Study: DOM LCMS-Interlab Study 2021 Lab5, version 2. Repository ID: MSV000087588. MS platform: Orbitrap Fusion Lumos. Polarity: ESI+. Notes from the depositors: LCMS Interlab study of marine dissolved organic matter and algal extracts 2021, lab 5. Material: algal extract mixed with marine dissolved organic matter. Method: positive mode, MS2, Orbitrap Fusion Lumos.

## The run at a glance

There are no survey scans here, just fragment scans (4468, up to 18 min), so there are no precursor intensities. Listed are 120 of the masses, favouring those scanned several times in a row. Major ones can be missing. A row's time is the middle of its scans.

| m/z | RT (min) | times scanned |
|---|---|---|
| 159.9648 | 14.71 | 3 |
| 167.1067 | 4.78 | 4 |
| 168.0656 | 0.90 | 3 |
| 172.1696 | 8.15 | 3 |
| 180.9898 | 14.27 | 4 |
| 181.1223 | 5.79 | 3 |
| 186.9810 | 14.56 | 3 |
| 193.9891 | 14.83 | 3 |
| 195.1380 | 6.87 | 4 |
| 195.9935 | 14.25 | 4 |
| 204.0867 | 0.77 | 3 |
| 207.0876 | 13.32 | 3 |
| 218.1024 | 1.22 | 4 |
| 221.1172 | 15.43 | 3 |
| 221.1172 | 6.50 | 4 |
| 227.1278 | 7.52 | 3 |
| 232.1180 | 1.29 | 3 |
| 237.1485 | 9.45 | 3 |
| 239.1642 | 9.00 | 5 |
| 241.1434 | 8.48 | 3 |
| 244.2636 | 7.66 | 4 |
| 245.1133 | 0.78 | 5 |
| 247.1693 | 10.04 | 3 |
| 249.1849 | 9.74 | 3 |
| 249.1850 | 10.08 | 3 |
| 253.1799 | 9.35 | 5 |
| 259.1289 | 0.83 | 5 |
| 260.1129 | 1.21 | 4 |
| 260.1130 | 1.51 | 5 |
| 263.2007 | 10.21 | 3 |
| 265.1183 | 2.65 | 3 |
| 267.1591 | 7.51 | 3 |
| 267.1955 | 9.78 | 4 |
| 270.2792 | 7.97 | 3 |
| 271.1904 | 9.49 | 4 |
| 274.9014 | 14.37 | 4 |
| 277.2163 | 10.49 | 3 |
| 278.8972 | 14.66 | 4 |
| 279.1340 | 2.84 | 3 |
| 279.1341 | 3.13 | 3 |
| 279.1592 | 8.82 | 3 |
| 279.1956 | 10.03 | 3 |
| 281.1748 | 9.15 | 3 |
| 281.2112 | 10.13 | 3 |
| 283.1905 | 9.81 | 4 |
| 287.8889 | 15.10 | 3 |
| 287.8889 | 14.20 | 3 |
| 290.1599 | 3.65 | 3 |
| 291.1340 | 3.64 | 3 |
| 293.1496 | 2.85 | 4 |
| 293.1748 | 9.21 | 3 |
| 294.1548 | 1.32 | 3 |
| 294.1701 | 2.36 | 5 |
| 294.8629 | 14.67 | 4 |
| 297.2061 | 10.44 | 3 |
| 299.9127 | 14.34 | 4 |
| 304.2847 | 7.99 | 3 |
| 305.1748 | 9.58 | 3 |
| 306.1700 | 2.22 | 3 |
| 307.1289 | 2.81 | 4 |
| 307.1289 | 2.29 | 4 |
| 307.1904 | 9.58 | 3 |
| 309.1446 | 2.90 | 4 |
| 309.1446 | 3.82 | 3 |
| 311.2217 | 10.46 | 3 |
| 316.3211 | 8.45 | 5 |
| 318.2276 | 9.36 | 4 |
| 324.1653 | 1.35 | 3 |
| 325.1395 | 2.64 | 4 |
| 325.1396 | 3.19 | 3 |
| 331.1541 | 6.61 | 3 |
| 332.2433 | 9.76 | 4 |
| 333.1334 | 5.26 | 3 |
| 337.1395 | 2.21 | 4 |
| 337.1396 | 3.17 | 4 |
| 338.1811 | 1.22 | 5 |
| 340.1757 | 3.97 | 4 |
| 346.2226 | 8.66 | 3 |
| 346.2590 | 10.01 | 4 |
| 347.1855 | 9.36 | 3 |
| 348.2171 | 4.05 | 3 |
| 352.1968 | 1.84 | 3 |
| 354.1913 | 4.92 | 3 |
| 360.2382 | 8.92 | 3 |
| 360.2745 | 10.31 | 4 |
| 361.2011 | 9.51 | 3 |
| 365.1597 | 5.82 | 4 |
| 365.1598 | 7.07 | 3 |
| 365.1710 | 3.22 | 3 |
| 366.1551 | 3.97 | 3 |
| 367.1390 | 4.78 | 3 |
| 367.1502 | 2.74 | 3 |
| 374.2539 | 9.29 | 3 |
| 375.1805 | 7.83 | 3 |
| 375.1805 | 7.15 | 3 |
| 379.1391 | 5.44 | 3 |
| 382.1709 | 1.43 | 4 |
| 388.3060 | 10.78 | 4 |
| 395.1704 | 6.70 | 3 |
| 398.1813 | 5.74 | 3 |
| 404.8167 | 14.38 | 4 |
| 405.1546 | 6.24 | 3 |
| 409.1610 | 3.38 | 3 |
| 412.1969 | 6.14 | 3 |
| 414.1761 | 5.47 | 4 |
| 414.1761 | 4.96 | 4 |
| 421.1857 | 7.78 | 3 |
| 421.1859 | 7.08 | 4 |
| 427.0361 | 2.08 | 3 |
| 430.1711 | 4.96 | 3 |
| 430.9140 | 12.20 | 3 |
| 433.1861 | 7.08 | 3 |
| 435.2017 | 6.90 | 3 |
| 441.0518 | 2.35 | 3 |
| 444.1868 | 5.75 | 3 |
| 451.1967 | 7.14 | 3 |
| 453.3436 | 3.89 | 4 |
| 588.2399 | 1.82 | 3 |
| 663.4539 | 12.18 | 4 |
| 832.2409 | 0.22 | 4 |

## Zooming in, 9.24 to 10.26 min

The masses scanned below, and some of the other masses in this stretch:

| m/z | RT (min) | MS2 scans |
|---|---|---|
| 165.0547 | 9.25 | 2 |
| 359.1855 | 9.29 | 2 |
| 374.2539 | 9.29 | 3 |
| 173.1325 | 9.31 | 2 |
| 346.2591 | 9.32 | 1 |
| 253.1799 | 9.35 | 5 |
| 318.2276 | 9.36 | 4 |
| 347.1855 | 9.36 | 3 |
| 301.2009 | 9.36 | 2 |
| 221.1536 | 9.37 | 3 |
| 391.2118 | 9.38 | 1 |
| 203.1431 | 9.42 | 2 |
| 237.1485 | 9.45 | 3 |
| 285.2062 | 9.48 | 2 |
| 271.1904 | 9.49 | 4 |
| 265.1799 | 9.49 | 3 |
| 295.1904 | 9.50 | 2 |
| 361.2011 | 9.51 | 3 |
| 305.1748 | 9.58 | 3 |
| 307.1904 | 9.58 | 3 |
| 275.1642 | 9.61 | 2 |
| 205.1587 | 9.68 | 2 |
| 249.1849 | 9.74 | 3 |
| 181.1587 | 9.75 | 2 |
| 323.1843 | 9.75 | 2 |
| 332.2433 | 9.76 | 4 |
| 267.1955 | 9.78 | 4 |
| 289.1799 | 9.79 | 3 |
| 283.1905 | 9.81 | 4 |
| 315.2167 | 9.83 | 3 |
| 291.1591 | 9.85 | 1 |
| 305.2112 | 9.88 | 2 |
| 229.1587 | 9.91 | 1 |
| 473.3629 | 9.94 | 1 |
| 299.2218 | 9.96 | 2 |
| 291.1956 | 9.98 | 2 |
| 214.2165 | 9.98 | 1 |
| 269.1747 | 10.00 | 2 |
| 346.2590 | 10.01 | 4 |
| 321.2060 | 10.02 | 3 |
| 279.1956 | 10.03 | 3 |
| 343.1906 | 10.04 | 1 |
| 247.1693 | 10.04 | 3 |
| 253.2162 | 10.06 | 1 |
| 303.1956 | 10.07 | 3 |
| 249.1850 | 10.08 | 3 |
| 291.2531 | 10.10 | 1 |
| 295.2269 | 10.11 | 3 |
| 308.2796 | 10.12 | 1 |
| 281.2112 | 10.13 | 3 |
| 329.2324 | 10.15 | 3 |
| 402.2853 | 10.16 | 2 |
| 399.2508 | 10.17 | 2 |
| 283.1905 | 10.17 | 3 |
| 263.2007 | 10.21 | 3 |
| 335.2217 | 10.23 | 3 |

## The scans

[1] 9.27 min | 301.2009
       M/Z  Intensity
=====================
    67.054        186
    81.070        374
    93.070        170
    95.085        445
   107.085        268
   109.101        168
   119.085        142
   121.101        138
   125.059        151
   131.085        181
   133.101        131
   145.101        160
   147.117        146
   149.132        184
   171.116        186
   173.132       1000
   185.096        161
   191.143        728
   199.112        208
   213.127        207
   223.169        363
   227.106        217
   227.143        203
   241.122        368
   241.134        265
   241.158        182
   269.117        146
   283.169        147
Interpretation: C16H29O5+; most likely C16H28O5 as [M+H]+. No structure assigned. (p = 0.96).
Assigned peaks: 67.054: C5H7+ | 81.070: C6H9+ | 93.070: C7H9+ | 95.085: C7H11+ | 107.085: C8H11+ | 109.101: C8H13+ | 119.085: C9H11+ | 121.101: C9H13+ | 125.059: C7H9O2+ | 131.085: C10H11+ | 133.101: C10H13+ | 145.101: C11H13+ | 147.117: C11H15+ | 149.132: C11H17+ | 171.116: C13H15+ | 173.132: C13H17+ | 185.096: C13H13O+ | 191.143: C13H19O+ | 199.112: C14H15O+ | 213.127: C15H17O+ | 223.169: C14H23O2+ loss of C2H6O3

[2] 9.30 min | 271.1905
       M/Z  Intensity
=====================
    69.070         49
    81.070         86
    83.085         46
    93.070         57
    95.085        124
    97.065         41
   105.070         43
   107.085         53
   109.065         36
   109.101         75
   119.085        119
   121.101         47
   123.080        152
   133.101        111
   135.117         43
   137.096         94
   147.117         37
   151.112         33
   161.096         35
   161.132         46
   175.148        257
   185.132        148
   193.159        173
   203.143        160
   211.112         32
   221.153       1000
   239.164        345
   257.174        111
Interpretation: A weak lead: FA 14:2;O2 methyl ester, C15H26O4, [M+H]+. (p = 0.53).
Assigned peaks: 69.070: C5H9+ | 81.070: C6H9+ | 83.085: C6H11+ | 93.070: C7H9+ | 95.085: C7H11+ | 97.065: C6H9O+ | 105.070: C8H9+ | 107.085: C8H11+ | 109.101: C8H13+ | 119.085: C9H11+ | 121.101: C9H13+ | 123.080: C8H11O+ | 133.101: C10H13+ | 135.117: C10H15+ | 137.096: C9H13O+ | 161.132: C12H17+ | 175.148: C13H19+ | 185.132: C14H17+ | 193.159: C13H21O+ loss of C2H6O3 | 203.143: C14H19O+ | 221.153: C14H21O2+ | 239.164: C14H23O3+ loss of CH4O | 257.174: C14H25O4+ loss of CH2

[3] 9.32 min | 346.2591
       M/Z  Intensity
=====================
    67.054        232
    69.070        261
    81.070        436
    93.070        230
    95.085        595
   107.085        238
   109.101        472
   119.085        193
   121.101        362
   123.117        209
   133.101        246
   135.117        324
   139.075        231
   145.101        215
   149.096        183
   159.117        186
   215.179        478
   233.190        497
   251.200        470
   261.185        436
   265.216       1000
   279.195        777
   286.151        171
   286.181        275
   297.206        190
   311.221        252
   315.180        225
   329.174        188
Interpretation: C18H36NO5+; most likely C18H32O5 as [M+NH4]+. No structure assigned. (p = 0.95).
Assigned peaks: 67.054: C5H7+ | 69.070: C5H9+ | 81.070: C6H9+ | 93.070: C7H9+ | 95.085: C7H11+ | 107.085: C8H11+ | 109.101: C8H13+ | 119.085: C9H11+ | 121.101: C9H13+ | 123.117: C9H15+ | 133.101: C10H13+ | 135.117: C10H15+ | 139.075: C8H11O2+ | 145.101: C11H13+ | 149.096: C10H13O+ | 159.117: C12H15+ | 215.179: C16H23+ | 233.190: C16H25O+ | 251.200: C16H27O2+ | 261.185: C17H25O2+ | 265.216: C17H29O2+ | 279.195: C17H27O3+ | 297.206: C17H29O4+ | 311.221: C18H31O4+ loss of H2O + NH3

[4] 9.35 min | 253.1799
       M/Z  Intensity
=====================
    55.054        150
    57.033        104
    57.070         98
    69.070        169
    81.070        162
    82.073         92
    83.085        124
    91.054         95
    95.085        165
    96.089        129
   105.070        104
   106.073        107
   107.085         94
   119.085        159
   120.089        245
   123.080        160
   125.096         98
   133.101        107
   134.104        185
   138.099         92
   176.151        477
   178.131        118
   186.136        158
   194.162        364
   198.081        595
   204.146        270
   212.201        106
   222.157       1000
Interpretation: The ion is C15H25O3+. This scan alone may not settle the call. Some main peaks are unassigned, so the spectrum may be mixed.

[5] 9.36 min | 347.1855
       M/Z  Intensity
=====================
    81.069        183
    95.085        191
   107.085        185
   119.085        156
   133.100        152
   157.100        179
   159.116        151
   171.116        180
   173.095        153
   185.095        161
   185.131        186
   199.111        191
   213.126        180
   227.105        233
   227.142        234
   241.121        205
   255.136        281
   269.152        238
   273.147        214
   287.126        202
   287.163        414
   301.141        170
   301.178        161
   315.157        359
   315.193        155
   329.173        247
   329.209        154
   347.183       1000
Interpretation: The ion is C20H27O5+. (p = 1.00).
Assigned peaks: 81.069: C6H9+ | 95.085: C7H11+ | 107.085: C8H11+ | 119.085: C9H11+ | 133.100: C10H13+ | 157.100: C12H13+ | 159.116: C12H15+ | 171.116: C13H15+ | 173.095: C12H13O+ | 185.095: C13H13O+ | 185.131: C14H17+ | 199.111: C14H15O+ | 213.126: C15H17O+ | 227.105: C15H15O2+ | 227.142: C16H19O+ | 241.121: C16H17O2+ | 255.136: C17H19O2+ loss of C3H8O3 | 269.152: C18H21O2+ loss of C2H6O3 | 347.183: C20H27O5+ precursor

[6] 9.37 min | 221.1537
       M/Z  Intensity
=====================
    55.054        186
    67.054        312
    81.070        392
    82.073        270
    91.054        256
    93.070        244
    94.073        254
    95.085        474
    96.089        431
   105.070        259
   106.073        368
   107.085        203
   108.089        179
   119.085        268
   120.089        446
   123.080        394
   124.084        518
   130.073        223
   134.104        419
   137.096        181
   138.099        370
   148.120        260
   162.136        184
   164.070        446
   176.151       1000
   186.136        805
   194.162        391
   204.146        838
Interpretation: The ion is C14H21O2+. This scan alone may not settle the call. Some main peaks are unassigned, so the spectrum may be mixed.

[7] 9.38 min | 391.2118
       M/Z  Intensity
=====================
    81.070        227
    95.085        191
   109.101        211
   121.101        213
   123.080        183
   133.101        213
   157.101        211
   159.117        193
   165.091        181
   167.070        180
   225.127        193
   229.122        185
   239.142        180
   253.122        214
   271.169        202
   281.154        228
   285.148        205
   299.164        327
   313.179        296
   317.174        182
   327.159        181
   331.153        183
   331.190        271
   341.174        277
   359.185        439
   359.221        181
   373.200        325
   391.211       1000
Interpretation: The ion is C22H31O6+. (p = 1.00).
Assigned peaks: 81.070: C6H9+ | 95.085: C7H11+ | 109.101: C8H13+ | 121.101: C9H13+ | 123.080: C8H11O+ | 133.101: C10H13+ | 157.101: C12H13+ | 159.117: C12H15+ | 165.091: C10H13O2+ | 167.070: C9H11O3+ | 225.127: C16H17O+ | 229.122: C15H17O2+ | 239.142: C17H19O+ | 271.169: C18H23O2+ | 281.154: C19H21O2+ | 285.148: C18H21O3+ | 299.164: C19H23O3+ loss of C3H8O3 | 313.179: C20H25O3+ loss of C2H6O3 | 317.174: C19H25O4+ loss of C3H6O2 | 327.159: C20H23O4+ | 331.153: C19H23O5+ loss of C3H8O | 331.190: C20H27O4+ loss of C2H4O2 | 341.174: C21H25O4+ | 359.185: C21H27O5+ loss of CH4O | 373.200: C22H29O5+ loss of H2O | 391.211: C22H31O6+ precursor

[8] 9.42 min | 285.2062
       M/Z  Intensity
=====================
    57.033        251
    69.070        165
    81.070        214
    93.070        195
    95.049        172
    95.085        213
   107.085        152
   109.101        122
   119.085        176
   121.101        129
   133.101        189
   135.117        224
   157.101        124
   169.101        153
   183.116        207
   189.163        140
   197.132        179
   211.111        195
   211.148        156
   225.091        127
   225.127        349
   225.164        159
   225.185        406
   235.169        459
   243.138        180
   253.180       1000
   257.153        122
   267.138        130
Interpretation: C16H29O4+; most likely C16H28O4 as [M+H]+. No structure assigned. (p = 0.81).
Assigned peaks: 57.033: C3H5O+ | 69.070: C5H9+ | 81.070: C6H9+ | 93.070: C7H9+ | 95.049: C6H7O+ | 95.085: C7H11+ | 107.085: C8H11+ | 109.101: C8H13+ | 119.085: C9H11+ | 121.101: C9H13+ | 133.101: C10H13+ | 135.117: C10H15+ | 169.101: C13H13+ | 183.116: C14H15+ | 189.163: C14H21+ | 197.132: C15H17+ | 225.185: C14H25O2+ loss of C2H4O2 | 235.169: C15H23O2+ | 253.180: C15H25O3+ loss of CH4O

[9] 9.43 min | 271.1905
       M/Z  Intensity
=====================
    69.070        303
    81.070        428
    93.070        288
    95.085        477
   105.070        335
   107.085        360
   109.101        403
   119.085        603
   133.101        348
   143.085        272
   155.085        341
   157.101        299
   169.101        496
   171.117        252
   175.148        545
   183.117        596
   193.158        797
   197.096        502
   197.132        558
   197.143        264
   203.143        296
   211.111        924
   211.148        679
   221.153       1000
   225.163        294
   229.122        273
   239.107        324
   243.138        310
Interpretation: C15H27O4+; most likely C15H26O4 as [M+H]+. No structure assigned. (p = 0.85).
Assigned peaks: 69.070: C5H9+ | 81.070: C6H9+ | 93.070: C7H9+ | 95.085: C7H11+ | 105.070: C8H9+ | 107.085: C8H11+ | 109.101: C8H13+ | 119.085: C9H11+ | 133.101: C10H13+ | 143.085: C11H11+ | 155.085: C12H11+ | 157.101: C12H13+ | 169.101: C13H13+ | 171.117: C13H15+ | 175.148: C13H19+ | 183.117: C14H15+ | 193.158: C13H21O+ loss of C2H6O3 | 203.143: C14H19O+ | 221.153: C14H21O2+

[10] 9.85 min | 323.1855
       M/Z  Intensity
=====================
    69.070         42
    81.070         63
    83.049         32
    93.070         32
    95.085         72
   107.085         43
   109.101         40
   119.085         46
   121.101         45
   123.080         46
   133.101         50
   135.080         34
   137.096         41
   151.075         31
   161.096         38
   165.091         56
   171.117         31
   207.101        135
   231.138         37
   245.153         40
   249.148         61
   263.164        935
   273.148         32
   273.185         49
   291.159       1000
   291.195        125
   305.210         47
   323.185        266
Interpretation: C18H27O5+; most likely C18H26O5 as [M+H]+. No structure assigned. (p = 0.94).
Assigned peaks: 69.070: C5H9+ | 81.070: C6H9+ | 95.085: C7H11+ | 107.085: C8H11+ | 109.101: C8H13+ | 119.085: C9H11+ | 121.101: C9H13+ | 123.080: C8H11O+ | 133.101: C10H13+ | 137.096: C9H13O+ | 165.091: C10H13O2+ | 207.101: C12H15O3+ | 249.148: C15H21O3+ loss of C3H6O2 | 263.164: C16H23O3+ loss of C2H4O2 | 291.159: C17H23O4+ loss of CH4O | 323.185: C18H27O5+ precursor

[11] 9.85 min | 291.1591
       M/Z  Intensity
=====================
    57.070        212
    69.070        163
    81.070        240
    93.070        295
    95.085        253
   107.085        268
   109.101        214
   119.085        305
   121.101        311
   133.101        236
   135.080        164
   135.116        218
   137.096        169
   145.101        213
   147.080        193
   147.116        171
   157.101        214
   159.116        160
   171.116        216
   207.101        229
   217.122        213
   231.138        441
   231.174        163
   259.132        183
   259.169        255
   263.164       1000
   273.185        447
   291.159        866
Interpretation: The ion is C17H23O4+. (p = 0.98).
Assigned peaks: 57.070: C4H9+ | 69.070: C5H9+ | 81.070: C6H9+ | 93.070: C7H9+ | 95.085: C7H11+ | 107.085: C8H11+ | 109.101: C8H13+ | 119.085: C9H11+ | 121.101: C9H13+ | 133.101: C10H13+ | 135.080: C9H11O+ | 135.116: C10H15+ | 137.096: C9H13O+ | 145.101: C11H13+ | 147.080: C10H11O+ | 147.116: C11H15+ | 157.101: C12H13+ | 159.116: C12H15+ | 171.116: C13H15+ | 207.101: C12H15O3+ loss of C5H8O | 217.122: C14H17O2+ loss of C3H6O2 | 231.138: C15H19O2+ loss of C2H4O2 | 259.132: C16H19O3+ loss of CH4O | 263.164: C16H23O3+ loss of CO | 291.159: C17H23O4+ precursor

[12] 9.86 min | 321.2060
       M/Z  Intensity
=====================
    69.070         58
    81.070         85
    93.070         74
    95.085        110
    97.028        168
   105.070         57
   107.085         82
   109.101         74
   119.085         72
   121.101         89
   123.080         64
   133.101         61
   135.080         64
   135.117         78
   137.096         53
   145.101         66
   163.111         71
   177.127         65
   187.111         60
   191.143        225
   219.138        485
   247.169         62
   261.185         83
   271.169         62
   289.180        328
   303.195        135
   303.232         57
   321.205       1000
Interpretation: The ion is C19H29O4+. (p = 1.00).
Assigned peaks: 69.070: C5H9+ | 81.070: C6H9+ | 93.070: C7H9+ | 95.085: C7H11+ | 97.028: C5H5O2+ | 105.070: C8H9+ | 107.085: C8H11+ | 109.101: C8H13+ | 119.085: C9H11+ | 121.101: C9H13+ | 123.080: C8H11O+ | 133.101: C10H13+ | 135.080: C9H11O+ | 135.117: C10H15+ | 137.096: C9H13O+ | 145.101: C11H13+ | 163.111: C11H15O+ | 177.127: C12H17O+ | 187.111: C13H15O+ | 191.143: C13H19O+ | 219.138: C14H19O2+ | 247.169: C16H23O2+ loss of C3H6O2 | 261.185: C17H25O2+ loss of C2H4O2 | 271.169: C18H23O2+ | 289.180: C18H25O3+ loss of CH4O | 303.195: C19H27O3+ loss of H2O | 321.205: C19H29O4+ precursor

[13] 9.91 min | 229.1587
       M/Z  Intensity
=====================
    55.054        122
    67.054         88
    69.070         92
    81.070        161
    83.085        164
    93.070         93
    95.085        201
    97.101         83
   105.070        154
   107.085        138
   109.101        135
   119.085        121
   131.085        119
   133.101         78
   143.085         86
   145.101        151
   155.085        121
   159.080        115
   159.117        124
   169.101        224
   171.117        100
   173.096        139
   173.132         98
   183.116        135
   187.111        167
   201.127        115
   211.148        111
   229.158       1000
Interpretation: The ion is C16H21O+. (p = 1.00).
Assigned peaks: 55.054: C4H7+ | 67.054: C5H7+ | 69.070: C5H9+ | 81.070: C6H9+ | 83.085: C6H11+ | 93.070: C7H9+ | 95.085: C7H11+ | 97.101: C7H13+ | 105.070: C8H9+ | 107.085: C8H11+ | 109.101: C8H13+ | 119.085: C9H11+ | 131.085: C10H11+ loss of C6H10O | 133.101: C10H13+ loss of C6H8O | 143.085: C11H11+ loss of C5H10O | 145.101: C11H13+ loss of C5H8O | 155.085: C12H11+ loss of C4H10O | 159.080: C11H11O+ loss of C5H10 | 159.117: C12H15+ loss of C4H6O | 169.101: C13H13+ loss of C3H8O | 171.117: C13H15+ loss of C3H6O | 173.096: C12H13O+ loss of C4H8 | 173.132: C13H17+ loss of C3H4O | 183.116: C14H15+ loss of C2H6O | 187.111: C13H15O+ loss of C3H6 | 201.127: C14H17O+ loss of C2H4 | 211.148: C16H19+ loss of H2O | 229.158: C16H21O+ precursor

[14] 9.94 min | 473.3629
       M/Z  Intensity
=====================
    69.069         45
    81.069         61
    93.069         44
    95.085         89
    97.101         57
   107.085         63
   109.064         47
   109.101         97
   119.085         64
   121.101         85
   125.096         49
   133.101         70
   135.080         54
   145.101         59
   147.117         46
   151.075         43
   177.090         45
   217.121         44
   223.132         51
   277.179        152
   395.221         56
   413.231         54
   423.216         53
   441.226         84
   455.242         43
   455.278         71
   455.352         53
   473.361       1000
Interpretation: The ion is C30H49O4+. (p = 0.99).
Assigned peaks: 69.069: C5H9+ | 81.069: C6H9+ | 93.069: C7H9+ | 95.085: C7H11+ | 97.101: C7H13+ | 107.085: C8H11+ | 109.064: C7H9O+ | 109.101: C8H13+ | 119.085: C9H11+ | 121.101: C9H13+ | 125.096: C8H13O+ | 133.101: C10H13+ | 135.080: C9H11O+ | 145.101: C11H13+ | 147.117: C11H15+ | 151.075: C9H11O2+ | 177.090: C11H13O2+ | 217.121: C14H17O2+ | 223.132: C13H19O3+ | 277.179: C17H25O3+ | 455.352: C30H47O3+ loss of H2O | 473.361: C30H49O4+ precursor

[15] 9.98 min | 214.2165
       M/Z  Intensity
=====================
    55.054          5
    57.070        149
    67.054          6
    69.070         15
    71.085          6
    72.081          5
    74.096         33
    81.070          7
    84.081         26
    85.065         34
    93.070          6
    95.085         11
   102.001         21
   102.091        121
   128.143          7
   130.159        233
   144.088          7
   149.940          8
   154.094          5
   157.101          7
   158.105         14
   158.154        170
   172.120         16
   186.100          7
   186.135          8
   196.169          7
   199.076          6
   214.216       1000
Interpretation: C13H28NO+; most likely C13H27NO as [M+H]+. No structure assigned. (p = 0.99).
Assigned peaks: 57.070: C4H9+ | 69.070: C5H9+ | 74.096: C4H12N+ | 84.081: C5H10N+ | 85.065: C5H9O+ | 95.085: C7H11+ | 102.091: C5H12NO+ | 130.159: C8H20N+ loss of C5H8O | 158.154: C9H20NO+ loss of C4H8 | 214.216: C13H28NO+ precursor
Possible structures for C13H27NO [M+H]+ (probability): N,N-dibutylpentanamide, CCCCC(=O)N(CCCC)CCCC (17%) | other (83%)

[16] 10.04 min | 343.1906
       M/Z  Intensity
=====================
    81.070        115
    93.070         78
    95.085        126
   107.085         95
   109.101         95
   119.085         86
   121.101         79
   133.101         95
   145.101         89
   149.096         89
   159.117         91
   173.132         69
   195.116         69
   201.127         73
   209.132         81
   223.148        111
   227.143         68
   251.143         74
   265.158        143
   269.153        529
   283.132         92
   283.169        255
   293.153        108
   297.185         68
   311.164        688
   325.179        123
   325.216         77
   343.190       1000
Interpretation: The ion is C21H27O4+. (p = 1.00).
Assigned peaks: 81.070: C6H9+ | 93.070: C7H9+ | 95.085: C7H11+ | 107.085: C8H11+ | 109.101: C8H13+ | 119.085: C9H11+ | 121.101: C9H13+ | 133.101: C10H13+ | 145.101: C11H13+ | 149.096: C10H13O+ | 159.117: C12H15+ | 173.132: C13H17+ | 195.116: C15H15+ | 201.127: C14H17O+ | 209.132: C16H17+ | 223.148: C17H19+ | 227.143: C16H19O+ | 251.143: C18H19O+ loss of C3H8O3 | 265.158: C19H21O+ loss of C2H6O3 | 269.153: C18H21O2+ loss of C3H6O2 | 283.132: C18H19O3+ loss of C3H8O | 283.169: C19H23O2+ loss of C2H4O2 | 293.153: C20H21O2+ | 297.185: C20H25O2+ loss of CH2O2 | 311.164: C20H23O3+ loss of CH4O | 325.179: C21H25O3+ loss of H2O | 343.190: C21H27O4+ precursor

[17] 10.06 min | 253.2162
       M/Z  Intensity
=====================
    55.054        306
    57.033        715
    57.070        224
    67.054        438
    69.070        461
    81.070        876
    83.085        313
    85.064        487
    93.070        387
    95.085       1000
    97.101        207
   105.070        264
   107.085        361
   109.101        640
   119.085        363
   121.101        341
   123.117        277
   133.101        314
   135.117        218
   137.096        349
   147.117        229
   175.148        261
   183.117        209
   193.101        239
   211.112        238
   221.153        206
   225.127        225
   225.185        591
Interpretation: The ion is C16H29O2+. (p = 1.00).
Assigned peaks: 55.054: C4H7+ | 57.033: C3H5O+ | 57.070: C4H9+ | 67.054: C5H7+ | 69.070: C5H9+ | 81.070: C6H9+ | 83.085: C6H11+ | 85.064: C5H9O+ | 93.070: C7H9+ | 95.085: C7H11+ | 97.101: C7H13+ | 105.070: C8H9+ | 107.085: C8H11+ | 109.101: C8H13+ | 119.085: C9H11+ | 121.101: C9H13+ | 123.117: C9H15+ | 133.101: C10H13+ | 135.117: C10H15+ | 137.096: C9H13O+ | 175.148: C13H19+ | 225.185: C14H25O2+ loss of C2H4

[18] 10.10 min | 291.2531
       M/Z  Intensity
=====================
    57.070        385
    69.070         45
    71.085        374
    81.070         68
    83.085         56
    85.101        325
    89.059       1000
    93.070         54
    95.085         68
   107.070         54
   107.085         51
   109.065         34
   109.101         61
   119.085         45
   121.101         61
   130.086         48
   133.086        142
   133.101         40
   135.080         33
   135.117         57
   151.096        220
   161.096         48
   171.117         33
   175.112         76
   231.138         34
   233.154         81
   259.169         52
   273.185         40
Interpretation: [M+H]+ of C16H34O4; a weak lead is 2-[2-(2-decoxyethoxy)ethoxy]ethanol, CCCCCCCCCCOCCOCCOCCO or something close to it. (p = 0.68).
Assigned peaks: 57.070: C4H9+ | 69.070: C5H9+ | 71.085: C5H11+ | 81.070: C6H9+ | 83.085: C6H11+ | 85.101: C6H13+ | 93.070: C7H9+ | 95.085: C7H11+ | 107.070: C4H11O3+ | 107.085: C8H11+ | 109.101: C8H13+ | 119.085: C9H11+ | 121.101: C9H13+ | 135.117: C10H15+ | 151.096: C6H15O4+

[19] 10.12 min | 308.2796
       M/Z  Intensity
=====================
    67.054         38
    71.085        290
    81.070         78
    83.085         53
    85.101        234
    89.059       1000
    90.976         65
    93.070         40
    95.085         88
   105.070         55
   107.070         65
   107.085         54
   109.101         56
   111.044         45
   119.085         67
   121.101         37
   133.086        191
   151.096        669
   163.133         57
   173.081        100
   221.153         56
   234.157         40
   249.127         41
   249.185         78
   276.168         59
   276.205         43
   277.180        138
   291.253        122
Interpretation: Appears at about the same time as scan 18, and together they fit one molecule, C16H34O4, as [M+H]+ there and [M+NH4]+ here. So this ion is probably C16H38NO4+.
Assigned peaks: 71.085: C5H11+ | 81.070: C6H9+ | 83.085: C6H11+ | 85.101: C6H13+ | 93.070: C7H9+ | 95.085: C7H11+ | 105.070: C8H9+ | 107.070: C4H11O3+ | 107.085: C8H11+ | 109.101: C8H13+ | 119.085: C9H11+ | 151.096: C6H15O4+ | 163.133: C8H19O3+ | 291.253: C16H35O4+ loss of NH3
Possible structures for C16H34O4 [M+NH4]+ (probability): 2-[2-(2-decoxyethoxy)ethoxy]ethanol, CCCCCCCCCCOCCOCCOCCO (55%) | 2-[2-[2-(8-methylnonoxy)ethoxy]ethoxy]ethanol, CC(C)CCCCCCCOCCOCCOCCO (11%) | other (34%)

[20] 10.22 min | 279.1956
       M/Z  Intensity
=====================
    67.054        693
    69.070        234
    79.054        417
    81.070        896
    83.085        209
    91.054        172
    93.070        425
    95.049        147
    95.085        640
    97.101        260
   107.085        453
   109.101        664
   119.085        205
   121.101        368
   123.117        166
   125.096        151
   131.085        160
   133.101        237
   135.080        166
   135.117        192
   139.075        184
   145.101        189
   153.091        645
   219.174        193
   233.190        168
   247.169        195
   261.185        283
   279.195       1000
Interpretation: The ion is C17H27O3+. (p = 1.00).
Assigned peaks: 67.054: C5H7+ | 69.070: C5H9+ | 79.054: C6H7+ | 81.070: C6H9+ | 83.085: C6H11+ | 91.054: C7H7+ | 93.070: C7H9+ | 95.049: C6H7O+ | 95.085: C7H11+ | 97.101: C7H13+ | 107.085: C8H11+ | 109.101: C8H13+ | 119.085: C9H11+ | 121.101: C9H13+ | 123.117: C9H15+ | 125.096: C8H13O+ | 131.085: C10H11+ | 133.101: C10H13+ | 135.080: C9H11O+ | 135.117: C10H15+ | 139.075: C8H11O2+ | 145.101: C11H13+ | 153.091: C9H13O2+ | 219.174: C15H23O+ loss of C2H4O2 | 233.190: C16H25O+ loss of CH2O2 | 247.169: C16H23O2+ loss of CH4O | 261.185: C17H25O2+ loss of H2O | 279.195: C17H27O3+ precursor

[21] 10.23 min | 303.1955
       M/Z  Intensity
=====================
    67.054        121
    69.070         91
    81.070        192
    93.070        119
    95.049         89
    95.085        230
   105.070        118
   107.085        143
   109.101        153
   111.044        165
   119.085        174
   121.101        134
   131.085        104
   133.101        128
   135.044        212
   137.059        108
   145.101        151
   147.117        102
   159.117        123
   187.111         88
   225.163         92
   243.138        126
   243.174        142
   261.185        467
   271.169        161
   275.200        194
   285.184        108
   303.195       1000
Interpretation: The ion is C19H27O3+. (p = 1.00).
Assigned peaks: 67.054: C5H7+ | 69.070: C5H9+ | 81.070: C6H9+ | 93.070: C7H9+ | 95.049: C6H7O+ | 95.085: C7H11+ | 105.070: C8H9+ | 107.085: C8H11+ | 109.101: C8H13+ | 111.044: C6H7O2+ | 119.085: C9H11+ | 121.101: C9H13+ | 131.085: C10H11+ | 133.101: C10H13+ | 135.044: C8H7O2+ | 137.059: C8H9O2+ | 145.101: C11H13+ | 147.117: C11H15+ | 159.117: C12H15+ | 187.111: C13H15O+ | 225.163: C17H21+ loss of C2H6O3 | 243.138: C16H19O2+ loss of C3H8O | 243.174: C17H23O+ loss of C2H4O2 | 261.185: C17H25O2+ loss of C2H2O | 271.169: C18H23O2+ loss of CH4O | 275.200: C18H27O2+ loss of CO | 285.184: C19H25O2+ loss of H2O | 303.195: C19H27O3+ precursor

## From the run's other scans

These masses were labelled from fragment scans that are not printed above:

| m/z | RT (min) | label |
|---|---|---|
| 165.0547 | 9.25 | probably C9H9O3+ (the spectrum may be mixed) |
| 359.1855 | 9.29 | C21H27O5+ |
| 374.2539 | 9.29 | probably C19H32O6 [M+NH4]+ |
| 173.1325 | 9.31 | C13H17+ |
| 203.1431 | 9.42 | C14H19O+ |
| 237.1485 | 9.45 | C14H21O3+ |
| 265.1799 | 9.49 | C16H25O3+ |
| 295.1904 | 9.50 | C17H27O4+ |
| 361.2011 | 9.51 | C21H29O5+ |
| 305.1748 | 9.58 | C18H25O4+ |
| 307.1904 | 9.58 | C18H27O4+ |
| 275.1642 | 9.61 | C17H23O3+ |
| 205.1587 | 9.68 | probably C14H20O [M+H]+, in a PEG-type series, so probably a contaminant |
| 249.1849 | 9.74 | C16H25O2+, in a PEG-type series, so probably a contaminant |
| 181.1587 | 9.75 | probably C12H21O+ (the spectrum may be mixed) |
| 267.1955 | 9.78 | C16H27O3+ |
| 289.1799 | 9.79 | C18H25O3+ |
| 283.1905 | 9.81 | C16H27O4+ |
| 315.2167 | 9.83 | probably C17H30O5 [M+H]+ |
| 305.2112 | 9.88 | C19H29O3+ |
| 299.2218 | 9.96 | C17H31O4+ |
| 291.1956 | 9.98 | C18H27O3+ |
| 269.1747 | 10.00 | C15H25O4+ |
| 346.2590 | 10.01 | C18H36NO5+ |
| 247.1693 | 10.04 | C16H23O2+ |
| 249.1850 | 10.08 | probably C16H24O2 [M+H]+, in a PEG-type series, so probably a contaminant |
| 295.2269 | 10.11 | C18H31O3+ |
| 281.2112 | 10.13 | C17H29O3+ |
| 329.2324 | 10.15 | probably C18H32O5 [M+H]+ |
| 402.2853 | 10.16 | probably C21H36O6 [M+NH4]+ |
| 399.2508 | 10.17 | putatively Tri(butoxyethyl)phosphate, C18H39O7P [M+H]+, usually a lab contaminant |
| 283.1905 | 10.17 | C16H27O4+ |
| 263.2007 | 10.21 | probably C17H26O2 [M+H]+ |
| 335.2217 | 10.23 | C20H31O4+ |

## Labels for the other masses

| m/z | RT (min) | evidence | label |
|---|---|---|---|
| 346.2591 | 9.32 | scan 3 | probably C18H32O5 [M+NH4]+ |
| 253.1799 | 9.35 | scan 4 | probably C15H25O3+ (the spectrum may be mixed) |
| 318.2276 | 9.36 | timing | probably [M+NH4]+ of the molecule that gives 301.2009 (C16H28O5) |
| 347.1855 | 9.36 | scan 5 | C20H27O5+ |
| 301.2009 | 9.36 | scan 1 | probably C16H28O5 [M+H]+ |
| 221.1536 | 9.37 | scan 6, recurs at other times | probably C14H21O2+ (the spectrum may be mixed) (perhaps background, or a peak's tail) |
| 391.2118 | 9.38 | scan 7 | C22H31O6+ |
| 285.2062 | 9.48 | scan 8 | probably C16H28O4 [M+H]+ |
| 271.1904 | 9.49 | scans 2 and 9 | tentatively FA 14:2;O2 methyl ester, C15H26O4 [M+H]+ |
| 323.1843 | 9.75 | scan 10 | probably C18H26O5 [M+H]+ |
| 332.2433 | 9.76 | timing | probably [M+NH4]+ of the molecule that gives 315.2167 (C17H30O5) |
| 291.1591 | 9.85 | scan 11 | C17H23O4+ |
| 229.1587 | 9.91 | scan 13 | C16H21O+ |
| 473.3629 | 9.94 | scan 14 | C30H49O4+ |
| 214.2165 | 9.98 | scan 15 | probably C13H27NO [M+H]+ |
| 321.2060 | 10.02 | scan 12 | C19H29O4+ |
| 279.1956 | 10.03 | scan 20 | C17H27O3+ |
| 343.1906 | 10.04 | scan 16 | C21H27O4+ |
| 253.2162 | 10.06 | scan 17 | C16H29O2+ |
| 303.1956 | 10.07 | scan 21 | C19H27O3+ |
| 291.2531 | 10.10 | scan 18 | tentatively 2-[2-(2-decoxyethoxy)ethoxy]ethanol or an isomer, C16H34O4 [M+H]+, usually a lab contaminant |
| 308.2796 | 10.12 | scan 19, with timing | probably [M+NH4]+ of the molecule that gives 291.2531 (tentatively 2-[2-(2-decoxyethoxy)ethoxy]ethanol or an isomer), usually a lab contaminant |

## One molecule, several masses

- At 9.36 min, 2 masses probably come from one molecule, C16H28O5: 301.2009 [M+H]+ and 318.2276 [M+NH4]+.
- At 9.83 min, 2 masses probably come from one molecule, C17H30O5: 315.2167 [M+H]+ and 332.2433 [M+NH4]+.
- At 10.10 min, 2 masses probably come from one molecule, tentatively 2-[2-(2-decoxyethoxy)ethoxy]ethanol or an isomer (C16H34O4), usually a lab contaminant: 291.2531 [M+H]+ and 308.2796 [M+NH4]+.